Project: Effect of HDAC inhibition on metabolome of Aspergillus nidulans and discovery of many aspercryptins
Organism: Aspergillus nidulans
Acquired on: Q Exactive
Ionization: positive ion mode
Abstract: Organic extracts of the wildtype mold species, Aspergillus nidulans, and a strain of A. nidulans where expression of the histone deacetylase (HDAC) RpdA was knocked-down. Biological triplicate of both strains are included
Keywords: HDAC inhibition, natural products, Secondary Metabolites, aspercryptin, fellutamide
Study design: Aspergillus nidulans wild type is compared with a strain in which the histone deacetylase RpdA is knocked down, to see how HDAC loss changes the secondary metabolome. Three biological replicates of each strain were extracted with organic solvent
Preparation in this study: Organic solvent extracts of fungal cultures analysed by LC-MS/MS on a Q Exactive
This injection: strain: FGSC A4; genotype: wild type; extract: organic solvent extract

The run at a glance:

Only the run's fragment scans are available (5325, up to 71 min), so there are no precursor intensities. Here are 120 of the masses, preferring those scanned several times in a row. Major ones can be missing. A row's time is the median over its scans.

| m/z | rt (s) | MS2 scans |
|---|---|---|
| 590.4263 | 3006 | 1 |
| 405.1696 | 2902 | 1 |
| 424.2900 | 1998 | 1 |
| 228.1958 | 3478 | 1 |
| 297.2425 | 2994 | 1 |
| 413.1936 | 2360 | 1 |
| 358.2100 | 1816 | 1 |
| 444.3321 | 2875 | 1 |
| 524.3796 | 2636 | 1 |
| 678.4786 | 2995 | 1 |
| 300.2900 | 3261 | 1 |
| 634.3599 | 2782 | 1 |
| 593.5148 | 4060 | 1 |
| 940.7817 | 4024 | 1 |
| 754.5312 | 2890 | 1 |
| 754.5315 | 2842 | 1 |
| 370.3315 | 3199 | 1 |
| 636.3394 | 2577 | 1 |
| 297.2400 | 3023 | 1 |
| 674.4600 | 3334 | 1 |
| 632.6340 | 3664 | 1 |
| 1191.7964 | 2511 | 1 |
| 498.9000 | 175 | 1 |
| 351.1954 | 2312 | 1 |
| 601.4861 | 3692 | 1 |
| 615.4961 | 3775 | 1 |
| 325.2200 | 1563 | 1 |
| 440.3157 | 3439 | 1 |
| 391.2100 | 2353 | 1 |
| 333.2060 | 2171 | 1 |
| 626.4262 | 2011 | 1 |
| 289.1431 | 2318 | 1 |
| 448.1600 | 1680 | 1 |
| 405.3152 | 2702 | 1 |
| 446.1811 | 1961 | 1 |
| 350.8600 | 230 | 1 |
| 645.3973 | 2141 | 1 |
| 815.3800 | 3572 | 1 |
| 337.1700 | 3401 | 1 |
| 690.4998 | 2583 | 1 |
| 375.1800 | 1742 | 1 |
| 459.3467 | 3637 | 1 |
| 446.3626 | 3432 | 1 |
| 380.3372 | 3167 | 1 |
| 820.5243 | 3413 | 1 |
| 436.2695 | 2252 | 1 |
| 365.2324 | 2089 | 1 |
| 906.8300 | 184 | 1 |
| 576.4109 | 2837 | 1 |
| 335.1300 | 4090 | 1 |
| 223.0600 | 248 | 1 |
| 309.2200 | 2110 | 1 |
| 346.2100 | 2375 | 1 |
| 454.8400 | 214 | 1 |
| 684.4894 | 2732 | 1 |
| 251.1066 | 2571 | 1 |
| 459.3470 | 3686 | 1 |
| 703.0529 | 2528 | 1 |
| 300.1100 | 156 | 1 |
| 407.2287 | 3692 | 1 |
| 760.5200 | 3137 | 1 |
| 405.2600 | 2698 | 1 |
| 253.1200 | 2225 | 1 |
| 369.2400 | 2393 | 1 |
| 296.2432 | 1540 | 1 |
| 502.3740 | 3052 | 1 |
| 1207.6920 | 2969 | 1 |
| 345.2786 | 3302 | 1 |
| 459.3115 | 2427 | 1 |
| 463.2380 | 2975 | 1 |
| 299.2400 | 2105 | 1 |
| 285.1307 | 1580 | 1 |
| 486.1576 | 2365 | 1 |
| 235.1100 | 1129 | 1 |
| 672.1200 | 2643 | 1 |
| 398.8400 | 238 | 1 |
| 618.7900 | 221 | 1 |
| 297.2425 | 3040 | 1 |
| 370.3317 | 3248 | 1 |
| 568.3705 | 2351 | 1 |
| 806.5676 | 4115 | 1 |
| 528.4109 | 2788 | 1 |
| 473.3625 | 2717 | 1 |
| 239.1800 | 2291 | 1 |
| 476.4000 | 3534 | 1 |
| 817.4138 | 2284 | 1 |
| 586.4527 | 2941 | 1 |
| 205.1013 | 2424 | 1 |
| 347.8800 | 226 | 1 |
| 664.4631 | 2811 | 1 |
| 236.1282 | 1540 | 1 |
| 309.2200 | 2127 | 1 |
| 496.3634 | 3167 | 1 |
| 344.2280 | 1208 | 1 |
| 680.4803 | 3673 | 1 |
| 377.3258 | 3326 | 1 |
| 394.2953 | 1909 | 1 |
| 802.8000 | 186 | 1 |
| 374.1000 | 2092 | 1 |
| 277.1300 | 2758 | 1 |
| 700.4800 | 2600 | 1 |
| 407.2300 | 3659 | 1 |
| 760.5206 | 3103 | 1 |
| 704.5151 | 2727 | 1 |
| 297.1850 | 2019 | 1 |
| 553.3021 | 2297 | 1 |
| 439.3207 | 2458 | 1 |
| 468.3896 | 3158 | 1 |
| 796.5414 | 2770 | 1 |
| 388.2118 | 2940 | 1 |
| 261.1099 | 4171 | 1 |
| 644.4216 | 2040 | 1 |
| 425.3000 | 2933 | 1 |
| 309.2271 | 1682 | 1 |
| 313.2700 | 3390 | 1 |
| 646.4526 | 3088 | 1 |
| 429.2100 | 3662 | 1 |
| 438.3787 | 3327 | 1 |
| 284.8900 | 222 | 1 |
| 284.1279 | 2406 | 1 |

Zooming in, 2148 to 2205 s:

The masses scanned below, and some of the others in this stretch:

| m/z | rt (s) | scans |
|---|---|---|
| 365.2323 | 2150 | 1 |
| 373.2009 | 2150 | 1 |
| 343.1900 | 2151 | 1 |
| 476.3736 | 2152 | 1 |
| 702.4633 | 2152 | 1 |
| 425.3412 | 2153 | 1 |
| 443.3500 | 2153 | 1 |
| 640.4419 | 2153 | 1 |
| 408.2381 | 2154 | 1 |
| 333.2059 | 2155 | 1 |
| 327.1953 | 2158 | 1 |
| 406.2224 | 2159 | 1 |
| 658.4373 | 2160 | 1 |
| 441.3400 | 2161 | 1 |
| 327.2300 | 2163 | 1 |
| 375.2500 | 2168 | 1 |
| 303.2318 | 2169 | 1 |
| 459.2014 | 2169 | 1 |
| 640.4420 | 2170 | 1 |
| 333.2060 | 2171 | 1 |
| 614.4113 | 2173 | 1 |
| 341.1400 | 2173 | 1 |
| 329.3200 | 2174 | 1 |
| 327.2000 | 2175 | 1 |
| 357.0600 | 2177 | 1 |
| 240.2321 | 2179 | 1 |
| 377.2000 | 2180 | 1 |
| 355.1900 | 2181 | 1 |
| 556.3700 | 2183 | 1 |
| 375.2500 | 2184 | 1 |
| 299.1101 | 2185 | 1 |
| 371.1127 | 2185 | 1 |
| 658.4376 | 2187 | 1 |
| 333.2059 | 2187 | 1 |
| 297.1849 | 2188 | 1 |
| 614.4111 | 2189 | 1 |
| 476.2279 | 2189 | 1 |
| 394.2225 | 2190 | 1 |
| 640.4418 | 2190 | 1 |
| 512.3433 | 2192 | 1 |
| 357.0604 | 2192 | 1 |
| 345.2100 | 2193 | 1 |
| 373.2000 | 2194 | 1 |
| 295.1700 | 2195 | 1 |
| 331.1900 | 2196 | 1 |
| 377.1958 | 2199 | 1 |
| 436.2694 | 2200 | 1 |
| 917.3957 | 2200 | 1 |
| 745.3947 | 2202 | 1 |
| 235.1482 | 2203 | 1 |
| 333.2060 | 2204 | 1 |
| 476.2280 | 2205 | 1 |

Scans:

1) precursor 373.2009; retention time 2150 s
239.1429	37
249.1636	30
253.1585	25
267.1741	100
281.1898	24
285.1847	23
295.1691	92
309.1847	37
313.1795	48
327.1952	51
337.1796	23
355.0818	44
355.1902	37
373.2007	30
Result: The ion is C22H29O5+.
Peak formulas, by exact mass:
  239.1429 = C17H19O+
  249.1636 = C19H21+
  253.1585 = C18H21O+
  267.1741 = C19H23O+
  281.1898 = C20H25O+ (loss of C2H4O4)
  285.1847 = C19H25O2+ (loss of C3H4O3)
  295.1691 = C20H23O2+ (loss of C2H6O3)
  309.1847 = C21H25O2+ (loss of CH2O2 + H2O)
  327.1952 = C21H27O3+ (loss of CH2O2)
  337.1796 = C22H25O3+ (loss of 2 H2O)
  355.1902 = C22H27O4+ (loss of H2O)
  373.2007 = C22H29O5+ precursor

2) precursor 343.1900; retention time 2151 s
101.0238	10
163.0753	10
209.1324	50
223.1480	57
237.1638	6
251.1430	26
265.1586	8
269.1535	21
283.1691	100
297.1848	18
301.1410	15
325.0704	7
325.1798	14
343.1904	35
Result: The ion is C21H27O4+.
Peak formulas, by exact mass:
  101.0238 = C4H5O3+
  163.0753 = C10H11O2+
  209.1324 = C16H17+
  223.1480 = C17H19+
  237.1638 = C18H21+
  251.1430 = C18H19O+ (loss of C3H8O3)
  265.1586 = C19H21O+ (loss of C2H6O3)
  269.1535 = C18H21O2+ (loss of C3H6O2)
  283.1691 = C19H23O2+ (loss of C2H4O2)
  297.1848 = C20H25O2+ (loss of CH2O2)
  325.1798 = C21H25O3+ (loss of H2O)
  343.1904 = C21H27O4+ precursor

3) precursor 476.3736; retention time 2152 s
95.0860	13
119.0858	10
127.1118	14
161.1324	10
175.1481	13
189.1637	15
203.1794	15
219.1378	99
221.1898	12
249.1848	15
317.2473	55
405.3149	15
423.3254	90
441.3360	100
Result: The ion is C29H50NO4+.
Peak formulas, by exact mass:
  95.0860 = C7H11+
  119.0858 = C9H11+
  127.1118 = C8H15O+
  161.1324 = C12H17+
  175.1481 = C13H19+
  189.1637 = C14H21+
  203.1794 = C15H23+
  219.1378 = C14H19O2+
  221.1898 = C15H25O+
  249.1848 = C16H25O2+
  317.2473 = C21H33O2+
  405.3149 = C29H41O+
  423.3254 = C29H43O2+ (loss of 2 H2O + NH3)
  441.3360 = C29H45O3+ (loss of H2O + NH3)

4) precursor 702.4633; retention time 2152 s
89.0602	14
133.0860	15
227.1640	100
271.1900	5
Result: Likely formula C33H64O14 ([M+NH4]+, ion C33H68NO14+).
Peak formulas, by exact mass:
  89.0602 = C4H9O2+
  133.0860 = C6H13O3+
  227.1640 = C13H23O3+

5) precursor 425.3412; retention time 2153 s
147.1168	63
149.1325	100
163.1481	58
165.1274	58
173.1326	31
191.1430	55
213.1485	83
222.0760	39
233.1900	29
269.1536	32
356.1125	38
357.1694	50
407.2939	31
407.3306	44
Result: Ion formula probably C29H45O2+.
Peak formulas, by exact mass:
  147.1168 = C11H15+
  149.1325 = C11H17+
  163.1481 = C12H19+
  165.1274 = C11H17O+
  173.1326 = C13H17+
  191.1430 = C13H19O+
  233.1900 = C16H25O+
  269.1536 = C18H21O2+
  407.3306 = C29H43O+ (loss of H2O)

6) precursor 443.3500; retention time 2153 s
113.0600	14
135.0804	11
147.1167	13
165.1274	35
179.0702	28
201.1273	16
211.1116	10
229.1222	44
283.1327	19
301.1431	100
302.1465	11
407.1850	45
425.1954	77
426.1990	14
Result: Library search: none. No formula scored well. Low-mass fragments fit 147.1167 C11H15+, 135.0804 C9H11O+, 113.0600 C6H9O2+.

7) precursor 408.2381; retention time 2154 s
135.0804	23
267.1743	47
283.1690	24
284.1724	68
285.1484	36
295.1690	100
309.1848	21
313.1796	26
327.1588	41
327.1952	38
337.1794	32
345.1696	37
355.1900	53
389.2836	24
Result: Likely formula C22H30O6 ([M+NH4]+, ion C22H34NO6+).
Peak formulas, by exact mass:
  135.0804 = C9H11O+
  267.1743 = C19H23O+
  283.1690 = C19H23O2+
  295.1690 = C20H23O2+
  309.1848 = C21H25O2+
  313.1796 = C20H25O3+
  327.1588 = C20H23O4+
  327.1952 = C21H27O3+
  345.1696 = C20H25O5+
  355.1900 = C22H27O4+ (loss of 2 H2O + NH3)

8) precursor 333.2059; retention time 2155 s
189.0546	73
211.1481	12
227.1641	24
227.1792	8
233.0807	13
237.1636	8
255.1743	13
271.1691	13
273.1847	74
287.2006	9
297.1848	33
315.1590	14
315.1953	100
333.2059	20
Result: The ion is C20H29O4+.
Peak formulas, by exact mass:
  189.0546 = C11H9O3+
  211.1481 = C16H19+
  227.1641 = C13H23O3+
  227.1792 = C17H23+
  233.0807 = C13H13O4+
  237.1636 = C18H21+
  255.1743 = C18H23O+ (loss of C2H6O3)
  271.1691 = C18H23O2+ (loss of C2H6O2)
  273.1847 = C18H25O2+ (loss of C2H4O2)
  287.2006 = C19H27O2+ (loss of CH2O2)
  297.1848 = C20H25O2+ (loss of 2 H2O)
  315.1953 = C20H27O3+ (loss of H2O)
  333.2059 = C20H29O4+ precursor

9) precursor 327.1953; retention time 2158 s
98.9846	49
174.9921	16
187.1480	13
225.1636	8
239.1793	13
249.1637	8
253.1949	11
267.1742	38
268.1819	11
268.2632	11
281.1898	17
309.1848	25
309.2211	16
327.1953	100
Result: The ion is C21H27O3+.
Peak formulas, by exact mass:
  187.1480 = C14H19+
  225.1636 = C17H21+
  239.1793 = C18H23+ (loss of C3H4O3)
  249.1637 = C19H21+ (loss of C2H6O3)
  253.1949 = C19H25+ (loss of C2H2O3)
  267.1742 = C19H23O+ (loss of C2H4O2)
  268.1819 = C19H24O+•
  281.1898 = C20H25O+ (loss of CH2O2)
  309.1848 = C21H25O2+ (loss of H2O)
  327.1953 = C21H27O3+ precursor

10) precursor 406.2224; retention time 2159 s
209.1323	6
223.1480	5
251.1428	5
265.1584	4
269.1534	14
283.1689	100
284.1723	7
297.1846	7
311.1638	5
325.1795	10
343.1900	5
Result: Likely formula C22H28O6 ([M+NH4]+, ion C22H32NO6+).

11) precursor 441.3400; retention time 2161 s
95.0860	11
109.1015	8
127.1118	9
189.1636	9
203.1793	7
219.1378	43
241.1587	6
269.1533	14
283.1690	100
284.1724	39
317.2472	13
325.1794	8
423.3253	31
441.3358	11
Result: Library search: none. No formula scored well. Low-mass fragments fit 127.1118 C8H15O+, 109.1015 C8H13+, 95.0860 C7H11+.

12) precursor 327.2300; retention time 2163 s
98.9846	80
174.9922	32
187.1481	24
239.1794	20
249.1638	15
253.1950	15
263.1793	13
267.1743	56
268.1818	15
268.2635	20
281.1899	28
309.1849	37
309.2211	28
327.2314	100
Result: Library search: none. No formula scored well. Neutral losses: H2O to 309.2211, C2H6O to 281.1899.

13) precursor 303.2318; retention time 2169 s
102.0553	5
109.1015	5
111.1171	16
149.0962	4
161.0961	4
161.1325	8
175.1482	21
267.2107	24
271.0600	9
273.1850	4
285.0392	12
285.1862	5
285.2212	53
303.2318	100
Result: The ion is C20H31O2+.
Peak formulas, by exact mass:
  109.1015 = C8H13+
  111.1171 = C8H15+
  149.0962 = C10H13O+
  161.0961 = C11H13O+
  161.1325 = C12H17+
  175.1482 = C13H19+
  267.2107 = C20H27+ (loss of 2 H2O)
  273.1850 = C18H25O2+ (loss of C2H6)
  285.2212 = C20H29O+ (loss of H2O)
  303.2318 = C20H31O2+ precursor

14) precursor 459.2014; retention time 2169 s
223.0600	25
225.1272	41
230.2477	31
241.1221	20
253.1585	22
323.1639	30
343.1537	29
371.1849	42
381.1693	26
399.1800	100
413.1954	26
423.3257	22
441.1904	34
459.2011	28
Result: The ion is C25H31O8+.
Peak formulas, by exact mass:
  223.0600 = C11H11O5+
  225.1272 = C16H17O+
  241.1221 = C16H17O2+
  253.1585 = C18H21O+
  323.1639 = C21H23O3+
  343.1537 = C20H23O5+
  381.1693 = C23H25O5+ (loss of C2H6O3)
  399.1800 = C23H27O6+ (loss of C2H4O2)
  441.1904 = C25H29O7+ (loss of H2O)
  459.2011 = C25H31O8+ precursor

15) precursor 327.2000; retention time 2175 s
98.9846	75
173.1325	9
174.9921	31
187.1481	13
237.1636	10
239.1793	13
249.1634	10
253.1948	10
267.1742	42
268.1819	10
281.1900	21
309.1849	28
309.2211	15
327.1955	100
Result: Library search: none. No formula scored well.

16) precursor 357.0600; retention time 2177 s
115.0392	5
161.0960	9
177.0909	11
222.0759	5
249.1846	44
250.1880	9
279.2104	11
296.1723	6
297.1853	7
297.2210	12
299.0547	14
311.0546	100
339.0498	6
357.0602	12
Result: Likely formula C18H12O8 ([M+H]+, ion C18H13O8+).

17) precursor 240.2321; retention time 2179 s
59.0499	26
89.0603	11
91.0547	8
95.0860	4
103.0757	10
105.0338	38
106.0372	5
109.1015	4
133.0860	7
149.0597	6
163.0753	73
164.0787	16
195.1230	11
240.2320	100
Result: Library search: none. No formula scored well. Low-mass fragments fit 109.1015 C8H13+, 95.0860 C7H11+, 59.0499 C3H7O+.

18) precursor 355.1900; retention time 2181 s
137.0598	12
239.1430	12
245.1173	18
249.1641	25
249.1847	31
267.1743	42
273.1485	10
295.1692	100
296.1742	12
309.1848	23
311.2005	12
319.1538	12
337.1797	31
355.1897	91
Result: The ion is C22H27O4+.
Peak formulas, by exact mass:
  137.0598 = C8H9O2+
  239.1430 = C17H19O+
  245.1173 = C15H17O3+
  249.1641 = C19H21+
  267.1743 = C19H23O+ (loss of C3H4O3)
  273.1485 = C17H21O3+ (loss of C5H6O)
  295.1692 = C20H23O2+ (loss of C2H4O2)
  309.1848 = C21H25O2+ (loss of CH2O2)
  311.2005 = C21H27O2+ (loss of CO2)
  337.1797 = C22H25O3+ (loss of H2O)
  355.1897 = C22H27O4+ precursor

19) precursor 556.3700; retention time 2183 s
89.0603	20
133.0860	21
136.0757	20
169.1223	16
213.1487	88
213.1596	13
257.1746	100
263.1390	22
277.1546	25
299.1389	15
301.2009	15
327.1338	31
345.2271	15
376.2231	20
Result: The ion is C26H54NO11+.
Peak formulas, by exact mass:
  89.0603 = C4H9O2+
  133.0860 = C6H13O3+
  169.1223 = C10H17O2+
  213.1487 = C12H21O3+
  257.1746 = C14H25O4+
  301.2009 = C16H29O5+

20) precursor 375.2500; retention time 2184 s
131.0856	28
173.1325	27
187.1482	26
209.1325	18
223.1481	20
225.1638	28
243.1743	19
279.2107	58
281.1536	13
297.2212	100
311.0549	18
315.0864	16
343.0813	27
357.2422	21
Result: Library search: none. No formula scored well. Low-mass fragments fit 173.1325 C13H17+, 131.0856 C10H11+.

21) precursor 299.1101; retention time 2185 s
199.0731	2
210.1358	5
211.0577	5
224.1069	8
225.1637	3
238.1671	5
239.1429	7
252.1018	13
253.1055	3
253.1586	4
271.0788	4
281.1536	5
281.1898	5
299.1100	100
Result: Reads as calcium adduct ion (CaC12H23N2O2S+).

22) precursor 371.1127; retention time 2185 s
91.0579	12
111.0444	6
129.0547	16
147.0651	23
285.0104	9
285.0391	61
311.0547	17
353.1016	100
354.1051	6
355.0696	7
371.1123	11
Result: Likely formula C20H18O7 ([M+H]+, ion C20H19O7+).

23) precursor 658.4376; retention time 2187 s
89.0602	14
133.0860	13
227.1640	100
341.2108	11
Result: Likely formula C31H60O13 ([M+NH4]+, ion C31H64NO13+).
Structure candidates for C31H60O13 [M+NH4]+, most likely first:
  CC(=O)CCCCCCCCC(=O)OCCOCCOCCOCCOCCOCCOCCOCCOCCOCCO (in silico), p=13%
  C=C(CCCCCCCCC(=O)O)OCCOCCOCCOCCOCCOCCOCCOCCOCCOCCO (in silico), p=4%
  other, p=83%
Peak formulas, by exact mass:
  89.0602 = C4H9O2+
  133.0860 = C6H13O3+
  227.1640 = C13H23O3+
  341.2108 = C22H29O3+

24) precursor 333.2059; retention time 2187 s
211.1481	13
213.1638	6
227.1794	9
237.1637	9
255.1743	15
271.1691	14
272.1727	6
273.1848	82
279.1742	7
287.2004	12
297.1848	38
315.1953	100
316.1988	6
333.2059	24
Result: Level 3: related to the [M+H]+ ion of hydroxyprogesterone, CC(=O)C1(O)CCC2C3CCC4=CC(=O)CCC4(C)C3CCC21C, with +O -CH2 (+1.9793 Da). 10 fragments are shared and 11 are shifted. Likely C20H28O4, observed as [M+H]+. Treat the relationship as a lead only.
Peak formulas, by exact mass:
  211.1481 = C16H19+
  213.1638 = C16H21+
  237.1637 = C18H21+
  255.1743 = C18H23O+ (loss of C2H6O3)
  271.1691 = C18H23O2+ (loss of C2H6O2)
  273.1848 = C18H25O2+ (loss of C2H4O2)
  279.1742 = C20H23O+ (loss of 3 H2O)
  287.2004 = C19H27O2+ (loss of CH2O2)
  297.1848 = C20H25O2+ (loss of 2 H2O)
  315.1953 = C20H27O3+ (loss of H2O)
  333.2059 = C20H29O4+ precursor

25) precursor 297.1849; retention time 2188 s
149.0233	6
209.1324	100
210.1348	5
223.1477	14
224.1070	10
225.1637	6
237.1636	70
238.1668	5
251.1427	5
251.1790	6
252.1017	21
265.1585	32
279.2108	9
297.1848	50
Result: The ion is C20H25O2+.
Peak formulas, by exact mass:
  209.1324 = C16H17+ (loss of C4H8O2)
  225.1637 = C17H21+ (loss of C3H4O2)
  237.1636 = C18H21+ (loss of C2H4O2)
  265.1585 = C19H21O+ (loss of CH4O)
  297.1848 = C20H25O2+ precursor

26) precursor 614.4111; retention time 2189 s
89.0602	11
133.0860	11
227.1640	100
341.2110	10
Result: Likely formula C29H56O12 ([M+NH4]+, ion C29H60NO12+).
Peak formulas, by exact mass:
  89.0602 = C4H9O2+
  133.0860 = C6H13O3+
  227.1640 = C13H23O3+

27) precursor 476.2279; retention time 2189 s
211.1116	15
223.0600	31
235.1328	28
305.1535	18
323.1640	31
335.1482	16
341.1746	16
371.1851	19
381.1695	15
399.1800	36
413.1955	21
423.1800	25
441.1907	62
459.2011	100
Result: Likely formula C25H30O8 ([M+NH4]+, ion C25H34NO8+).
Peak formulas, by exact mass:
  211.1116 = C15H15O+
  223.0600 = C11H11O5+
  235.1328 = C14H19O3+
  323.1640 = C21H23O3+
  341.1746 = C21H25O4+
  371.1851 = C22H27O5+
  381.1695 = C23H25O5+
  399.1800 = C23H27O6+ (loss of C2H7NO2)
  413.1955 = C24H29O6+ (loss of CH5NO2)
  423.1800 = C25H27O6+ (loss of 2 H2O + NH3)
  441.1907 = C25H29O7+ (loss of H2O + NH3)
  459.2011 = C25H31O8+ (loss of NH3)

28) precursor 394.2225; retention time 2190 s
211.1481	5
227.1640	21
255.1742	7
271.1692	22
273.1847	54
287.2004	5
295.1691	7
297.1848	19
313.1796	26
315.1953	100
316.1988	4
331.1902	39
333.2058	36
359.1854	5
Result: Likely formula C21H28O6 ([M+NH4]+, ion C21H32NO6+).
Peak formulas, by exact mass:
  211.1481 = C16H19+
  227.1640 = C13H23O3+
  255.1742 = C18H23O+
  271.1692 = C18H23O2+
  273.1847 = C18H25O2+
  287.2004 = C19H27O2+
  295.1691 = C20H23O2+
  297.1848 = C20H25O2+
  313.1796 = C20H25O3+
  315.1953 = C20H27O3+ (loss of CH5NO3)
  331.1902 = C20H27O4+ (loss of CH5NO2)
  333.2058 = C20H29O4+ (loss of CH3NO2)
  359.1854 = C21H27O5+ (loss of H2O + NH3)

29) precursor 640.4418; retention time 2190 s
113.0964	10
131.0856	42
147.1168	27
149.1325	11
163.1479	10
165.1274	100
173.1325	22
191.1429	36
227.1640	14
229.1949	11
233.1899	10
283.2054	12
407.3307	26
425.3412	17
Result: Likely formula C35H58O9 ([M+NH4]+, ion C35H62NO9+).
Peak formulas, by exact mass:
  113.0964 = C7H13O+
  131.0856 = C10H11+
  147.1168 = C11H15+
  149.1325 = C11H17+
  163.1479 = C12H19+
  165.1274 = C11H17O+
  173.1325 = C13H17+
  191.1429 = C13H19O+
  227.1640 = C13H23O3+
  229.1949 = C17H25+
  233.1899 = C16H25O+
  283.2054 = C20H27O+

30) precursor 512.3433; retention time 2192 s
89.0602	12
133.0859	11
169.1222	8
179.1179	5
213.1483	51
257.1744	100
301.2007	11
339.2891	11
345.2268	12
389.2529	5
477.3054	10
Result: Likely formula C24H46O10 ([M+NH4]+, ion C24H50NO10+).

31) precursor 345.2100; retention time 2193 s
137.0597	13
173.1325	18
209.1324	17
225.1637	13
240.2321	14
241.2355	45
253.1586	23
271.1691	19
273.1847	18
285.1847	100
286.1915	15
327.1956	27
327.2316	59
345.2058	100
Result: Reads as calcium adduct ion (CaC17H36NOCl+).

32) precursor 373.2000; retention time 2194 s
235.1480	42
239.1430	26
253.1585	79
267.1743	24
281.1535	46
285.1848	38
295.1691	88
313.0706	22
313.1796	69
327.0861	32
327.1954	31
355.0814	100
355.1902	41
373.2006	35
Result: The ion is C22H29O5+.
Peak formulas, by exact mass:
  235.1480 = C18H19+
  239.1430 = C17H19O+
  253.1585 = C18H21O+
  267.1743 = C19H23O+
  281.1535 = C19H21O2+ (loss of C3H8O3)
  285.1848 = C19H25O2+ (loss of C3H4O3)
  295.1691 = C20H23O2+ (loss of C2H6O3)
  313.1796 = C20H25O3+ (loss of C2H4O2)
  327.1954 = C21H27O3+ (loss of CH2O2)
  355.1902 = C22H27O4+ (loss of H2O)
  373.2006 = C22H29O5+ precursor

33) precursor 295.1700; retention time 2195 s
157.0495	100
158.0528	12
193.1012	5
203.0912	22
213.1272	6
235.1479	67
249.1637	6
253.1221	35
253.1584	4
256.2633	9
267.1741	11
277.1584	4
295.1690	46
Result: The ion is C20H23O2+.

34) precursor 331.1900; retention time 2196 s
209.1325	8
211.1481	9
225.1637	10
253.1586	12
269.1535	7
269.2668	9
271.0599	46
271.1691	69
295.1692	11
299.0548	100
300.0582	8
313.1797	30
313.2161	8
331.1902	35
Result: The ion is C20H27O4+. This ion alone may not settle the call.

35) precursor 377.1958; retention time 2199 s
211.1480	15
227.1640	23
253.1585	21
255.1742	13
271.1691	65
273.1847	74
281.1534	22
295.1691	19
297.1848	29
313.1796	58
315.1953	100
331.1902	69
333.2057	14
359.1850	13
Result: Likely formula C21H28O6 ([M+H]+, ion C21H29O6+).
Peak formulas, by exact mass:
  211.1480 = C16H19+
  227.1640 = C13H23O3+
  253.1585 = C18H21O+
  255.1742 = C18H23O+
  271.1691 = C18H23O2+
  273.1847 = C18H25O2+
  281.1534 = C19H21O2+
  295.1691 = C20H23O2+
  297.1848 = C20H25O2+ (loss of CH4O4)
  313.1796 = C20H25O3+ (loss of CH2O2 + H2O)
  315.1953 = C20H27O3+ (loss of CH2O3)
  331.1902 = C20H27O4+ (loss of CH2O2)
  359.1850 = C21H27O5+ (loss of H2O)

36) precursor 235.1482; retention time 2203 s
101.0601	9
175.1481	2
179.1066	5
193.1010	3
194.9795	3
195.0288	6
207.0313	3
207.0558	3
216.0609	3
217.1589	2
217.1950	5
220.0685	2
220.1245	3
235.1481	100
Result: The ion is C18H19+. This ion alone may not settle the call.

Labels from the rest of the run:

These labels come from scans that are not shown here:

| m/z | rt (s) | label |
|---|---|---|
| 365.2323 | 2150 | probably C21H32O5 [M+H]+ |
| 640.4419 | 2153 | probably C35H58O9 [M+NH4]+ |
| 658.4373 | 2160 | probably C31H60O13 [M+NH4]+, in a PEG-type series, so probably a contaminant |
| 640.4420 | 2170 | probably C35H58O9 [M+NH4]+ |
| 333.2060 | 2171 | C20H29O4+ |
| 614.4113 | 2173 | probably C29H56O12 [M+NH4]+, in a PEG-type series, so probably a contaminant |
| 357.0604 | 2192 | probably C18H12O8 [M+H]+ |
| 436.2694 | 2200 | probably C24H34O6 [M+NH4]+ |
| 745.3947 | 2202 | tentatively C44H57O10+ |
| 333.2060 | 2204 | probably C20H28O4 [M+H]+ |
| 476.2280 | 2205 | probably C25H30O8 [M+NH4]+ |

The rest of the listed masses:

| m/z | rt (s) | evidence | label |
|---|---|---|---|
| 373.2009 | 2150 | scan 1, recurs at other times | C22H29O5+ (perhaps background, or a peak's tail) |
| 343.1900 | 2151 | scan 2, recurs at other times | C21H27O4+ (perhaps background, or a peak's tail) |
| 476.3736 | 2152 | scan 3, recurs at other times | C29H50NO4+ (perhaps background, or a peak's tail) |
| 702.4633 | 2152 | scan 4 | probably C33H64O14 [M+NH4]+, in a PEG-type series, so probably a contaminant |
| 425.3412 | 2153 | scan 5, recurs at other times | tentatively C29H45O2+ (perhaps background, or a peak's tail) |
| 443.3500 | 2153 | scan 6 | not assigned |
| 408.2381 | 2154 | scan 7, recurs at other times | probably C22H30O6 [M+NH4]+ (perhaps background, or a peak's tail) |
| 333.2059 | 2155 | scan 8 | C20H29O4+ |
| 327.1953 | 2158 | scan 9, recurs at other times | C21H27O3+ (perhaps background, or a peak's tail) |
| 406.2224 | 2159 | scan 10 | probably C22H28O6 [M+NH4]+ |
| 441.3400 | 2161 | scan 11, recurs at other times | not assigned (perhaps background, or a peak's tail) |
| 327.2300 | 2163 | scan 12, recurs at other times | not assigned (perhaps background, or a peak's tail) |
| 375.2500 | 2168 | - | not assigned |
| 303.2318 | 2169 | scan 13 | C20H31O2+ |
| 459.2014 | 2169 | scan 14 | C25H31O8+ |
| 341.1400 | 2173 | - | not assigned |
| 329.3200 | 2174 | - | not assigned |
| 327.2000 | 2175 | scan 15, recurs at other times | not assigned (perhaps background, or a peak's tail) |
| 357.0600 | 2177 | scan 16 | probably C18H12O8 [M+H]+ |
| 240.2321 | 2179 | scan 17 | not assigned |
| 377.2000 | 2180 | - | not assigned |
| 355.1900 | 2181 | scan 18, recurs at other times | C22H27O4+ (perhaps background, or a peak's tail) |
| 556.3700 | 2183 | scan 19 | C26H54NO11+ |
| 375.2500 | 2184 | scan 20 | not assigned |
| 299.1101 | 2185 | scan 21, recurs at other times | probably a calcium adduct ion (perhaps background, or a peak's tail) |
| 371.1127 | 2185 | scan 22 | probably C20H18O7 [M+H]+ |
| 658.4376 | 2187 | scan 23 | probably C31H60O13 [M+NH4]+, in a PEG-type series, so probably a contaminant |
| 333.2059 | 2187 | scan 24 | probably C20H28O4 [M+H]+ |
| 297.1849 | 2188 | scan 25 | C20H25O2+ |
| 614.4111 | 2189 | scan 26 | probably C29H56O12 [M+NH4]+, in a PEG-type series, so probably a contaminant |
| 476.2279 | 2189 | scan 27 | probably C25H30O8 [M+NH4]+ |
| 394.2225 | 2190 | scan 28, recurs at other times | probably C21H28O6 [M+NH4]+ (perhaps background, or a peak's tail) |
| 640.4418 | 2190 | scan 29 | probably C35H58O9 [M+NH4]+ |
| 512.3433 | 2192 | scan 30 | probably C24H46O10 [M+NH4]+ |
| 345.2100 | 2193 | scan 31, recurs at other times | probably a calcium adduct ion (perhaps background, or a peak's tail) |
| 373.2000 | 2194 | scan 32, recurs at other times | C22H29O5+ (perhaps background, or a peak's tail) |
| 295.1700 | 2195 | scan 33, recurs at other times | probably C20H23O2+ (perhaps background, or a peak's tail) |
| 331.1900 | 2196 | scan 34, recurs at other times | probably C20H27O4+ (perhaps background, or a peak's tail) |
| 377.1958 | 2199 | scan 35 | probably C21H28O6 [M+H]+ |
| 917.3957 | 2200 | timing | probably [2M+H]+ of the molecule that gives 476.2280 (C25H30O8) |
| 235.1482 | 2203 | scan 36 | probably C18H19+ |

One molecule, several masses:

- At 2205 s, 2 masses probably come from one molecule, C25H30O8: 476.2280 [M+NH4]+ and 917.3957 [2M+H]+.